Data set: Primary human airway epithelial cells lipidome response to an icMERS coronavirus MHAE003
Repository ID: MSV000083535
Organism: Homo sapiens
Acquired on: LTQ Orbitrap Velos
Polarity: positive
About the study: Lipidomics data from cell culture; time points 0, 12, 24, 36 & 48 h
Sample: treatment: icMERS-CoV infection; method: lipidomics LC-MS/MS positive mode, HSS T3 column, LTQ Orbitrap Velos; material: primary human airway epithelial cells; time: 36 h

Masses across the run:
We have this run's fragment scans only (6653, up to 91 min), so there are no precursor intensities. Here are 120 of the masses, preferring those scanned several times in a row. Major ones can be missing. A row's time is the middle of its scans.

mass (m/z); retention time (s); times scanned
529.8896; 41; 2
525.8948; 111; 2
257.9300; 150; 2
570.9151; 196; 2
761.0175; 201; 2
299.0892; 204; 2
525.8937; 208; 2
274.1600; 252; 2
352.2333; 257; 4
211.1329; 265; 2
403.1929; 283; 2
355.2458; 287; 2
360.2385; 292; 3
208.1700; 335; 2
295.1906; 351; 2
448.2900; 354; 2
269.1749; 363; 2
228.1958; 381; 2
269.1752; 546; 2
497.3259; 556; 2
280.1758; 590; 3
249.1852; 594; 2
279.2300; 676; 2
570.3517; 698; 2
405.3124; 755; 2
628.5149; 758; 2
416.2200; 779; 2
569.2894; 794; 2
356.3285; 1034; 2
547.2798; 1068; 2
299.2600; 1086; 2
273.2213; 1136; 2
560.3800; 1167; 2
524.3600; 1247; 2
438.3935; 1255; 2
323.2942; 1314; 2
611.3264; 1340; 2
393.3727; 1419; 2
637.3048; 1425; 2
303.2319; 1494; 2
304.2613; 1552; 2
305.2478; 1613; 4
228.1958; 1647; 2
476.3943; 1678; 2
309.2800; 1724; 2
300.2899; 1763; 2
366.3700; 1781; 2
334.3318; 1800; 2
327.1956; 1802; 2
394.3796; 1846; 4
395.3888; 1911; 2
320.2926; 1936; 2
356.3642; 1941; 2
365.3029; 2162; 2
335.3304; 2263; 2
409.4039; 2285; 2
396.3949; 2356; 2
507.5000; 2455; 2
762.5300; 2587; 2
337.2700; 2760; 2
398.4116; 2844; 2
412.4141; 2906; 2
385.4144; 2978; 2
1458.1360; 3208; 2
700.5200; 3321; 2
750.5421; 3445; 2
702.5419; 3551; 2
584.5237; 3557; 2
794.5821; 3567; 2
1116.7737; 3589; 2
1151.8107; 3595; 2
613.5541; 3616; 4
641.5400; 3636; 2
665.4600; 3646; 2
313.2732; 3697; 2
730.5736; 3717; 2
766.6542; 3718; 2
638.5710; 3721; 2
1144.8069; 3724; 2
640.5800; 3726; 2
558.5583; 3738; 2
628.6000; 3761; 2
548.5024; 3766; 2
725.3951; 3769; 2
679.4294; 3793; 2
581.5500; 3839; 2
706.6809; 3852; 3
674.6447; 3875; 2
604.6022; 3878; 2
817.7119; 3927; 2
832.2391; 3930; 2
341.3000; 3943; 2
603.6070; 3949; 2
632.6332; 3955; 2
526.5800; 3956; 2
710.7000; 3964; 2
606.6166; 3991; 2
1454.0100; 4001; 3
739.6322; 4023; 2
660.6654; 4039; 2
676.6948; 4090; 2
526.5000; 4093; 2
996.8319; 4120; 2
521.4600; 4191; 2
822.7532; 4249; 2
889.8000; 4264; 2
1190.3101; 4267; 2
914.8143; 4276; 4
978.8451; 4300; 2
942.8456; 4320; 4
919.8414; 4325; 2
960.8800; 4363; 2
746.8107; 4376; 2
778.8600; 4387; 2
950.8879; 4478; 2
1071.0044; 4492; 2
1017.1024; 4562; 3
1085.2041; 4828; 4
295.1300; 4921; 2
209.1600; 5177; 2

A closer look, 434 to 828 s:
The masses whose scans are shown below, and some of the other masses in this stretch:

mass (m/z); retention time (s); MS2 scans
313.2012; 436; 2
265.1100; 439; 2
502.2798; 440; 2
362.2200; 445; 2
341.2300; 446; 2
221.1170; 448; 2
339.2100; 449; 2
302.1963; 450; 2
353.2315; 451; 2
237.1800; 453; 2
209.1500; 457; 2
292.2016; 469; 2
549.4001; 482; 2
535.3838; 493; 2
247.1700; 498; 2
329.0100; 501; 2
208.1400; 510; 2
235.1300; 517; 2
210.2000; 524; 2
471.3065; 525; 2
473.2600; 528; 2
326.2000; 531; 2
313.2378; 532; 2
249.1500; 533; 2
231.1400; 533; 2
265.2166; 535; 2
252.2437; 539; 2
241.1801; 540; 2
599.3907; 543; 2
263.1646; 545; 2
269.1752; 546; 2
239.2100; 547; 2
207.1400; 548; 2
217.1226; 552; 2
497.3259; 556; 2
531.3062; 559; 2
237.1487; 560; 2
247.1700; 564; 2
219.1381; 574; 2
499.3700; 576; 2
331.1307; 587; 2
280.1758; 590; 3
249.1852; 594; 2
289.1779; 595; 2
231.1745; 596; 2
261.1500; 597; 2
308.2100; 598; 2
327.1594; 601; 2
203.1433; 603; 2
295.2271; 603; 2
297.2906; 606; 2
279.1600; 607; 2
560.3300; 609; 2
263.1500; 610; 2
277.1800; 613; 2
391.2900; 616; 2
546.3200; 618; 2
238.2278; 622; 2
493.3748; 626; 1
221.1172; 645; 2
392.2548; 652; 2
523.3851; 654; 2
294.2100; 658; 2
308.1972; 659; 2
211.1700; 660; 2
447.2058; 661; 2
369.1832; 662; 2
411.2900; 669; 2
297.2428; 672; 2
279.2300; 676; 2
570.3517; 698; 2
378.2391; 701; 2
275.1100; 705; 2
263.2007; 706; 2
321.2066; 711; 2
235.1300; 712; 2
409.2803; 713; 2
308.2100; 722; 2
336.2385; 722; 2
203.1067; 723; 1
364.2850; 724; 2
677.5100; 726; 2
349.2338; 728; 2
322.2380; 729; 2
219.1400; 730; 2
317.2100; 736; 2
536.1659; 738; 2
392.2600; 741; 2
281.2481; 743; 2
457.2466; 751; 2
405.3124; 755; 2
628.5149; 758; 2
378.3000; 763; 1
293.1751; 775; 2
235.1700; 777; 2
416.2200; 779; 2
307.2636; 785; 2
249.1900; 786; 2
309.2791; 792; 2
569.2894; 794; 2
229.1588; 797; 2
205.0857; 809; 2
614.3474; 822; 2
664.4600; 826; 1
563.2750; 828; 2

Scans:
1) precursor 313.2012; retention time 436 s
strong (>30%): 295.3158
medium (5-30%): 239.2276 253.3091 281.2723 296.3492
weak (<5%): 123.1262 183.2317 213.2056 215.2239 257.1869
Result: Best ion formula, uncertain: C17H29O5+. A better scan would help confirm this. Some main peaks are unassigned, so the spectrum may be mixed.

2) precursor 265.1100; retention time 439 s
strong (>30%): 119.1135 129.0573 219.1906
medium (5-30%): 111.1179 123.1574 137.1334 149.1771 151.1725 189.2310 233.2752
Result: Low-mass fragments fit 137.1334 C10H17+, 111.1179 C8H15+.

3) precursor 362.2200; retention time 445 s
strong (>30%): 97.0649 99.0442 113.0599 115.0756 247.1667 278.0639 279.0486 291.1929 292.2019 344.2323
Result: No annotation.

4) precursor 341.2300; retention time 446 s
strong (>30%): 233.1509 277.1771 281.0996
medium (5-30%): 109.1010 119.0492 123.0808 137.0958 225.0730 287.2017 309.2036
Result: Precursor loses CH4O to 309.2036. Low-mass fragments fit 109.1010 C8H13+.

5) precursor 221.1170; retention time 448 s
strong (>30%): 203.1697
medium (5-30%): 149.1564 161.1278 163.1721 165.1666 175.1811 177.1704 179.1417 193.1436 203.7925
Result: Ion formula C13H17O3+; adduct and structure open. A better scan would help confirm this. Some main peaks are unassigned, so the spectrum may be mixed.

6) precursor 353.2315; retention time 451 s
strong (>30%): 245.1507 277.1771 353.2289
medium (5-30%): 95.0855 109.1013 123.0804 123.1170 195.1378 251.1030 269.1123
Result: Low-mass fragments fit 123.1170 C9H15+, 109.1013 C8H13+, 95.0855 C7H11+.

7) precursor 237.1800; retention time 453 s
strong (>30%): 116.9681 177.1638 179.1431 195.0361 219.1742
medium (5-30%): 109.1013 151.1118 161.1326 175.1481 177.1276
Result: No annotation.

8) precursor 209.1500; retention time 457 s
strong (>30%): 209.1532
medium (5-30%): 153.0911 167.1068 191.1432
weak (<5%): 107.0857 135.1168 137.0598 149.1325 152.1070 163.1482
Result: Unknown.

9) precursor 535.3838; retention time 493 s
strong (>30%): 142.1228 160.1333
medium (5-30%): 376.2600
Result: Ranked ion formulas (unconfirmed): C29H51N4O5+, score 0.11.

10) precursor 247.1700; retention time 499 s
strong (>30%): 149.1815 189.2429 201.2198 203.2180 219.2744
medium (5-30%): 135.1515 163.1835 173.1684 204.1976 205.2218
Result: Ion formula C16H23O2+; adduct and structure open. A better scan would help confirm this. Some main peaks are unassigned, so the spectrum may be mixed.

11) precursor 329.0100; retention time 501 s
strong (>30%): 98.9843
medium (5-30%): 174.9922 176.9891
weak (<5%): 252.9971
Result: Ranked ion formulas (unconfirmed): C11H10ClN4O4S+, score 0.17.

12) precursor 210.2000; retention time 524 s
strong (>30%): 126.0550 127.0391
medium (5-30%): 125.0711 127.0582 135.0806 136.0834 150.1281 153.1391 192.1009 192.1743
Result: Unknown.

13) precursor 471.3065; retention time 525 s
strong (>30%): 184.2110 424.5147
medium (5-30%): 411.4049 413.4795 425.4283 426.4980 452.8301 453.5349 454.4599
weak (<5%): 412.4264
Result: Best ion formula, uncertain: C24H43N2O7+. A better scan would help confirm this. Some main peaks are unassigned, so the spectrum may be mixed.

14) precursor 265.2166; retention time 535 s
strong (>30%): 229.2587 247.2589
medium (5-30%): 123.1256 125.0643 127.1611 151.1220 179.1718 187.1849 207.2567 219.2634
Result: Ion formula C17H29O2+; adduct and structure open. A better scan would help confirm this. Some main peaks are unassigned, so the spectrum may be mixed.

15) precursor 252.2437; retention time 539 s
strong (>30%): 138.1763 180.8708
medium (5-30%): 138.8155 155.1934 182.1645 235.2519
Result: Ion formula C15H30N3+; adduct and structure open. A better scan would help confirm this. Some main peaks are unassigned, so the spectrum may be mixed.

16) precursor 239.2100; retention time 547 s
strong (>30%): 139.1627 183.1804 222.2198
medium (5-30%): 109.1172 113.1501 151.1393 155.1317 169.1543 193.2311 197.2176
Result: Ion formula C14H27N2O+; adduct and structure open. A better scan would help confirm this. Some main peaks are unassigned, so the spectrum may be mixed.

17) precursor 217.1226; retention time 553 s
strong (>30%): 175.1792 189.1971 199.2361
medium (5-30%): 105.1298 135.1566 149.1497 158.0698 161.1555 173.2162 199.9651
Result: Ion formula C14H17O2+; adduct and structure open. A better scan would help confirm this. Some main peaks are unassigned, so the spectrum may be mixed.

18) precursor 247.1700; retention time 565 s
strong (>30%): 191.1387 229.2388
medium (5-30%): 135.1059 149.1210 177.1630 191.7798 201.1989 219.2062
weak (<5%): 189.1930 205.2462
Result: Ion formula C16H23O2+; adduct and structure open. A better scan would help confirm this. Some main peaks are unassigned, so the spectrum may be mixed.

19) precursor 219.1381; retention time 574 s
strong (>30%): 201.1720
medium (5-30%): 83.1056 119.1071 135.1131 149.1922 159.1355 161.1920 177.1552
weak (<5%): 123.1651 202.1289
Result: Best ion formula, uncertain: C14H19O2+. A better scan would help confirm this. Some main peaks are unassigned, so the spectrum may be mixed.

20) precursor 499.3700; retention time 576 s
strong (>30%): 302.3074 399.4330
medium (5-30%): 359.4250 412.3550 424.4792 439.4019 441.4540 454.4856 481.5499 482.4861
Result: Ion formula C27H51N2O6+; adduct and structure open. A better scan would help confirm this. Some main peaks are unassigned, so the spectrum may be mixed.

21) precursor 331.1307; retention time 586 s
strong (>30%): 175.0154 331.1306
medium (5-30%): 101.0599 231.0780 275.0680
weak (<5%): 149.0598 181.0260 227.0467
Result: Best ion formula, uncertain: C15H24O6P+. Estimated probability 0.50.
Chance of each structure for C15H23O6P [M+H]+: CCCCOP(=O)(OCC1(CO)COC1)Oc1ccccc1 (in silico) 0.15; other 0.85
Annotated peaks: 101.0599 C5H9O2+; 175.0154 C6H8O4P+; 227.0467 C10H12O4P+; 231.0780 C10H16O4P+; 275.0680 C11H16O6P+; 331.1306 C15H24O6P+ (precursor)

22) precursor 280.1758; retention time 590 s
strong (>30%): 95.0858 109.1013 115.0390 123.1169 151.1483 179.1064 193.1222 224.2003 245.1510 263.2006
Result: Unknown.

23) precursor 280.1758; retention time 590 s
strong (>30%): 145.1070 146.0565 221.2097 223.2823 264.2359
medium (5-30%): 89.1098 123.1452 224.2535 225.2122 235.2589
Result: Not annotated.

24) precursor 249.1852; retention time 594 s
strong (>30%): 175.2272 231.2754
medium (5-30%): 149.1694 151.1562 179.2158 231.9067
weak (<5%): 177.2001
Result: Ion formula C16H25O2+; adduct and structure open. A better scan would help confirm this. Some main peaks are unassigned, so the spectrum may be mixed.

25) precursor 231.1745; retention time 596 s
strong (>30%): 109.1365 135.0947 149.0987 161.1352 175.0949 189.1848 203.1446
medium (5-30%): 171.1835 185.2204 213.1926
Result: Ion formula C16H23O+; adduct and structure open. A better scan would help confirm this. Some main peaks are unassigned, so the spectrum may be mixed.

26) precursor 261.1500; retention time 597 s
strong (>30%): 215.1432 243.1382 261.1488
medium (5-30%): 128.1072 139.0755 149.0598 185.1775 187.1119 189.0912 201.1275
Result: Ion C16H21O3+, likely [M+H]+ of C16H20O3; structure open. Estimated probability 0.85.
Annotated peaks: 139.0755 C8H11O2+; 149.0598 C9H9O2+; 187.1119 C13H15O+; 189.0912 C12H13O2+; 201.1275 C14H17O+; 215.1432 C15H19O+; 243.1382 C16H19O2+; 261.1488 C16H21O3+ (precursor)

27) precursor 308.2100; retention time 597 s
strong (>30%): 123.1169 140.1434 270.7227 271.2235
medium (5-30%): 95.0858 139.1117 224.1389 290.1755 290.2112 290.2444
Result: Low-mass fragments fit 140.1434 C9H18N+, 123.1169 C9H15+, 95.0858 C7H11+.

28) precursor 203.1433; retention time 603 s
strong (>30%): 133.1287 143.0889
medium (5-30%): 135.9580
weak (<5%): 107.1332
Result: Ion formula C14H19O+; adduct and structure open. A better scan would help confirm this. Some main peaks are unassigned, so the spectrum may be mixed.

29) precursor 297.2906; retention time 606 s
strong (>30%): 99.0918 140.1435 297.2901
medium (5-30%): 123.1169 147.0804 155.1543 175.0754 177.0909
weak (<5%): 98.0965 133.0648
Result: Ion C18H37N2O+, likely [M+H]+ of C18H36N2O; structure open. Estimated probability 0.85.
Chance of each structure for C18H36N2O [M+H]+: N-(2,2,6,6-tetramethylpiperidin-4-yl)nonanamide, CCCCCCCCC(=O)NC1CC(C)(C)NC(C)(C)C1 0.16; CC1(C)CC(OC2CC(C)(C)NC(C)(C)C2)CC(C)(C)N1 0.14; CC1(C)CCCC(C)(C)N1N1C(C)(C)CC(O)CC1(C)C 0.10; other 0.60
Annotated peaks: 98.0965 C6H12N+; 99.0918 C5H11N2+; 123.1169 C9H15+; 140.1435 C9H18N+; 155.1543 C9H19N2+; 297.2901 C18H37N2O+ (precursor)

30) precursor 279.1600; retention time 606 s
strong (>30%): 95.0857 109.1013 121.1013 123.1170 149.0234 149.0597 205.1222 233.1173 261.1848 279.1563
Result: Best ion formula, uncertain: C16H23O4+. Estimated probability 0.83.
Annotated peaks: 95.0857 C7H11+; 109.1013 C8H13+; 121.1013 C9H13+; 123.1170 C9H15+; 149.0234 C8H5O3+; 149.0597 C9H9O2+; 205.1222 C13H17O2+; 233.1173 C14H17O3+; 279.1563 C16H23O4+ (precursor)

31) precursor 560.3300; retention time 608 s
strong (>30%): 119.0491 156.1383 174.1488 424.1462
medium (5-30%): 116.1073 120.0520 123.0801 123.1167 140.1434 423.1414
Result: Low-mass fragments fit 140.1434 C9H18N+, 123.1167 C9H15+.

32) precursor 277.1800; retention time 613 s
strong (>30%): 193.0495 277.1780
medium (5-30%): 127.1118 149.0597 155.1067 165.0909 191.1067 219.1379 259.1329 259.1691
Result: Ion C17H25O3+, likely [M+H]+ of C17H24O3; structure open. Estimated probability 0.75.
Annotated peaks: 127.1118 C8H15O+; 149.0597 C9H9O2+; 155.1067 C9H15O2+; 165.0909 C10H13O2+; 191.1067 C12H15O2+; 219.1379 C14H19O2+; 259.1691 C17H23O2+; 277.1780 C17H25O3+ (precursor)

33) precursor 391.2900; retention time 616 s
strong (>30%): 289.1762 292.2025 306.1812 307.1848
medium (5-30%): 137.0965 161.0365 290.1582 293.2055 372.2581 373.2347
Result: No confident match or formula.

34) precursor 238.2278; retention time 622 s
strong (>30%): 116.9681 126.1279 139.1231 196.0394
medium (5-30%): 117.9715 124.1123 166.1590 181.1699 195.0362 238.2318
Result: Best ion formula, uncertain: C14H28N3+. Estimated probability 0.51.
Annotated peaks: 124.1123 C8H14N+; 126.1279 C8H16N+; 139.1231 C8H15N2+; 166.1590 C11H20N+; 181.1699 C11H21N2+

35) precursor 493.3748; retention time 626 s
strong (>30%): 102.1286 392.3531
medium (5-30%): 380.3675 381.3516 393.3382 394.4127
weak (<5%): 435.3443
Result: Low-mass fragments fit 102.1286 C6H16N+. Ranked ion formulas (unconfirmed): C27H49N4O4+, score 0.08.

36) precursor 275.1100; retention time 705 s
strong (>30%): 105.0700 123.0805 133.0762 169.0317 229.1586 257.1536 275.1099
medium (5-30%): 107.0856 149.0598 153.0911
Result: Low-mass fragments fit 107.0856 C8H11+, 105.0700 C8H9+.

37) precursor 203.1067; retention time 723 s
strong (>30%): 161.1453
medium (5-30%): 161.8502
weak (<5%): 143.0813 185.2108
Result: Ion formula C13H15O2+; adduct and structure open. A better scan would help confirm this. Some main peaks are unassigned, so the spectrum may be mixed.

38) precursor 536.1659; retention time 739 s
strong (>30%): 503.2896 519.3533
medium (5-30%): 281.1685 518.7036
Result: Reads as siloxane background ion. A better scan would help confirm this. Estimated probability 0.93.

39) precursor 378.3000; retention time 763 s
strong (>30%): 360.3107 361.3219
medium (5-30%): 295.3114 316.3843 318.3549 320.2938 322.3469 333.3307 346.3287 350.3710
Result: Best ion formula, uncertain: C23H40NO3+. Some main peaks are unassigned, so the spectrum may be mixed.

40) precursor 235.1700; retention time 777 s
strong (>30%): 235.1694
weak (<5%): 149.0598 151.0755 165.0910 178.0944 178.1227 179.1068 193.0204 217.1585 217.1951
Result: Ion C15H23O2+, likely [M+H]+ of C15H22O2; structure open. Estimated probability 0.77.
Annotated peaks: 149.0598 C9H9O2+; 151.0755 C9H11O2+; 165.0910 C10H13O2+; 179.1068 C11H15O2+; 217.1585 C15H21O+; 235.1694 C15H23O2+ (precursor)

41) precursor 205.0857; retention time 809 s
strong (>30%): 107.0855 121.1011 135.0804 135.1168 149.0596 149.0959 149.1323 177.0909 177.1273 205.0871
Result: Best ion formula, uncertain: C12H13O3+. Estimated probability 0.62.
Chance of each structure for C12H14O4 [M+H-H2O]+: 4-(4-ethoxyphenyl)-4-oxobutanoic acid, CCOc1ccc(C(=O)CCC(=O)O)cc1 0.23; other 0.77
Annotated peaks: 107.0855 C8H11+; 121.1011 C9H13+; 135.0804 C9H11O+; 149.0596 C9H9O2+; 149.0959 C10H13O+; 177.0909 C11H13O2+; 205.0871 C12H13O3+ (precursor)

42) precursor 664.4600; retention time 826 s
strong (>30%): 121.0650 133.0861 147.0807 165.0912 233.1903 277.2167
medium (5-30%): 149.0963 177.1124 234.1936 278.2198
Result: [M+NH4]+ of C34H62O11; a weak lead is Oxtoxynol-10, CC(C)(C)CC(C)(C)c1ccc(OCCOCCOCCOCCOCCOCCOCCOCCOCCOCCO)cc1 or something close to it. Estimated probability 0.51.
Chance of each structure for C34H62O11 [M+NH4]+: Oxtoxynol-10, CC(C)(C)CC(C)(C)c1ccc(OCCOCCOCCOCCOCCOCCOCCOCCOCCOCCO)cc1 0.36; CCCCCCCCc1ccc(OCCOCCOCCOCCOCCOCCOCCOCCOCCOCCO)cc1 0.08; CCCCCC(C)(C)c1ccc(OCCOCCOCCOCCOCCOCCOCCOCCOCCOCCO)cc1 0.05; other 0.51
Annotated peaks: 121.0650 C8H9O+; 133.0861 C6H13O3+; 147.0807 C10H11O+; 149.0963 C10H13O+; 165.0912 C10H13O2+; 177.1124 C8H17O4+; 233.1903 C16H25O+; 277.2167 C18H29O2+

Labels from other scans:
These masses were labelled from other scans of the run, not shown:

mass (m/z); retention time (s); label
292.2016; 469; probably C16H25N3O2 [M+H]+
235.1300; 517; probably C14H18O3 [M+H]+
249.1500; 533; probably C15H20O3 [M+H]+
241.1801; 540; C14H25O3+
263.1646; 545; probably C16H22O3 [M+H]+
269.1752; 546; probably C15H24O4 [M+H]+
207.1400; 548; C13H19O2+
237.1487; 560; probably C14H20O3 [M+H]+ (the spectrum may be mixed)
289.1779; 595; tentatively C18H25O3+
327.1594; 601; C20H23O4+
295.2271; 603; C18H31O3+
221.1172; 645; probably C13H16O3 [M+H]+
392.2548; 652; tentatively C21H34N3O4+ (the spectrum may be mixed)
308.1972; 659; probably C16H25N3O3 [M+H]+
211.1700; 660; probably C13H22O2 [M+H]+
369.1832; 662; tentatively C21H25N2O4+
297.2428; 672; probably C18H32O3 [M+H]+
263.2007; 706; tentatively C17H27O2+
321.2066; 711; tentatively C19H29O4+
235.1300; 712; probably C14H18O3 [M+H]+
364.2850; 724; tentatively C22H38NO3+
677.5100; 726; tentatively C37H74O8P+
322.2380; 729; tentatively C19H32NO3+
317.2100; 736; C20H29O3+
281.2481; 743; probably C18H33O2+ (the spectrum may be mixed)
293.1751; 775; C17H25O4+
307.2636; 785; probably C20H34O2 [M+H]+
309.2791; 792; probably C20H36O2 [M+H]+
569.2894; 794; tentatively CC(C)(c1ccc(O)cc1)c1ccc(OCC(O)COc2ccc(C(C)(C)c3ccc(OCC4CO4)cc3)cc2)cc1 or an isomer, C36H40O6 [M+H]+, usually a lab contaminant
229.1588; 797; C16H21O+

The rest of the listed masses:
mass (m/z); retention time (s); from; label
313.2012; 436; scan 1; tentatively C17H29O5+ (the spectrum may be mixed)
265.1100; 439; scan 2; not assigned
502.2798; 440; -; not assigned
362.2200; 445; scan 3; not assigned
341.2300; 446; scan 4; not assigned
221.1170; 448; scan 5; probably C13H17O3+ (the spectrum may be mixed)
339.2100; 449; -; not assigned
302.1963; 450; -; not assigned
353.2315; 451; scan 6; not assigned
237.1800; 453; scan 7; not assigned
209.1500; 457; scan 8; not assigned
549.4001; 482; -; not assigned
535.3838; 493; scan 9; not assigned
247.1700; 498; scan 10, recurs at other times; probably C16H23O2+ (the spectrum may be mixed) (perhaps background, or a peak's tail)
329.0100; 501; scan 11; not assigned
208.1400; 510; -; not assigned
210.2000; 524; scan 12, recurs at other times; not assigned (perhaps background, or a peak's tail)
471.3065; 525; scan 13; tentatively C24H43N2O7+ (the spectrum may be mixed)
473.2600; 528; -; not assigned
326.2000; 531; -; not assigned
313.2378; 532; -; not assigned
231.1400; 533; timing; probably [M+H-H2O]+ of the molecule that gives 249.1500 (C15H20O3)
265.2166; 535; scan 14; probably C17H29O2+ (the spectrum may be mixed)
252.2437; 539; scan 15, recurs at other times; probably C15H30N3+ (the spectrum may be mixed) (perhaps background, or a peak's tail)
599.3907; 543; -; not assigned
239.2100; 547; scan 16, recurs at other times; probably C14H27N2O+ (the spectrum may be mixed) (perhaps background, or a peak's tail)
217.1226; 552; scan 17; probably C14H17O2+ (the spectrum may be mixed)
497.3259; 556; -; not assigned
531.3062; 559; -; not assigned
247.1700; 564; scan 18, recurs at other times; probably C16H23O2+ (the spectrum may be mixed) (perhaps background, or a peak's tail)
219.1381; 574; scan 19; tentatively C14H19O2+ (the spectrum may be mixed)
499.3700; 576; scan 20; probably C27H51N2O6+ (the spectrum may be mixed)
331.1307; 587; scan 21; tentatively C15H24O6P+
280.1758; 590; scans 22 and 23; not assigned
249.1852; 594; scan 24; probably C16H25O2+ (the spectrum may be mixed)
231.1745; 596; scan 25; probably C16H23O+ (the spectrum may be mixed)
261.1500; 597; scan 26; probably C16H20O3 [M+H]+
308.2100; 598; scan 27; not assigned
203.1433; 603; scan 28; probably C14H19O+ (the spectrum may be mixed)
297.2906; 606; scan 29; probably C18H36N2O [M+H]+
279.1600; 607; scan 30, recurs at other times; tentatively C16H23O4+ (perhaps background, or a peak's tail)
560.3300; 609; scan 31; not assigned
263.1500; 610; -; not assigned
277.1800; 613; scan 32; probably C17H24O3 [M+H]+
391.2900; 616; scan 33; not assigned
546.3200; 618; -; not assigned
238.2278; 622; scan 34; tentatively C14H28N3+
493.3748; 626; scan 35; not assigned
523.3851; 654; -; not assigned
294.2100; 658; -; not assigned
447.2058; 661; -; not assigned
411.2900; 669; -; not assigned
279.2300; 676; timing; probably [M+H-H2O]+ of the molecule that gives 297.2428 (C18H32O3)
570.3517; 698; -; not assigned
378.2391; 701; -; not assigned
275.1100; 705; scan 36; not assigned
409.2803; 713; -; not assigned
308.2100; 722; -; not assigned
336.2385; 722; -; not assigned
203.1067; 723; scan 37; probably C13H15O2+ (the spectrum may be mixed)
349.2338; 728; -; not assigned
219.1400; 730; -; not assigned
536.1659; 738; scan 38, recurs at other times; probably a siloxane background ion (perhaps background, or a peak's tail)
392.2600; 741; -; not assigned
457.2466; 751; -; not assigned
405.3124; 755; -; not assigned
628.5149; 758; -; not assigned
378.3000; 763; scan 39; tentatively C23H40NO3+ (the spectrum may be mixed)
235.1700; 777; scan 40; probably C15H22O2 [M+H]+
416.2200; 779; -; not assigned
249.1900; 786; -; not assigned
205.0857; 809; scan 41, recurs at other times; tentatively C12H13O3+ (perhaps background, or a peak's tail)
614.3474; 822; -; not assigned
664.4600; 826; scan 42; tentatively Oxtoxynol-10 or an isomer, C34H62O11 [M+NH4]+, usually a lab contaminant
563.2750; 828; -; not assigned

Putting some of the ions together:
- At 533 s, 2 masses probably come from one molecule, C15H20O3: 249.1500 [M+H]+ and 231.1400 [M+H-H2O]+.
- At 672 s, 2 masses probably come from one molecule, C18H32O3: 297.2428 [M+H]+ and 279.2300 [M+H-H2O]+.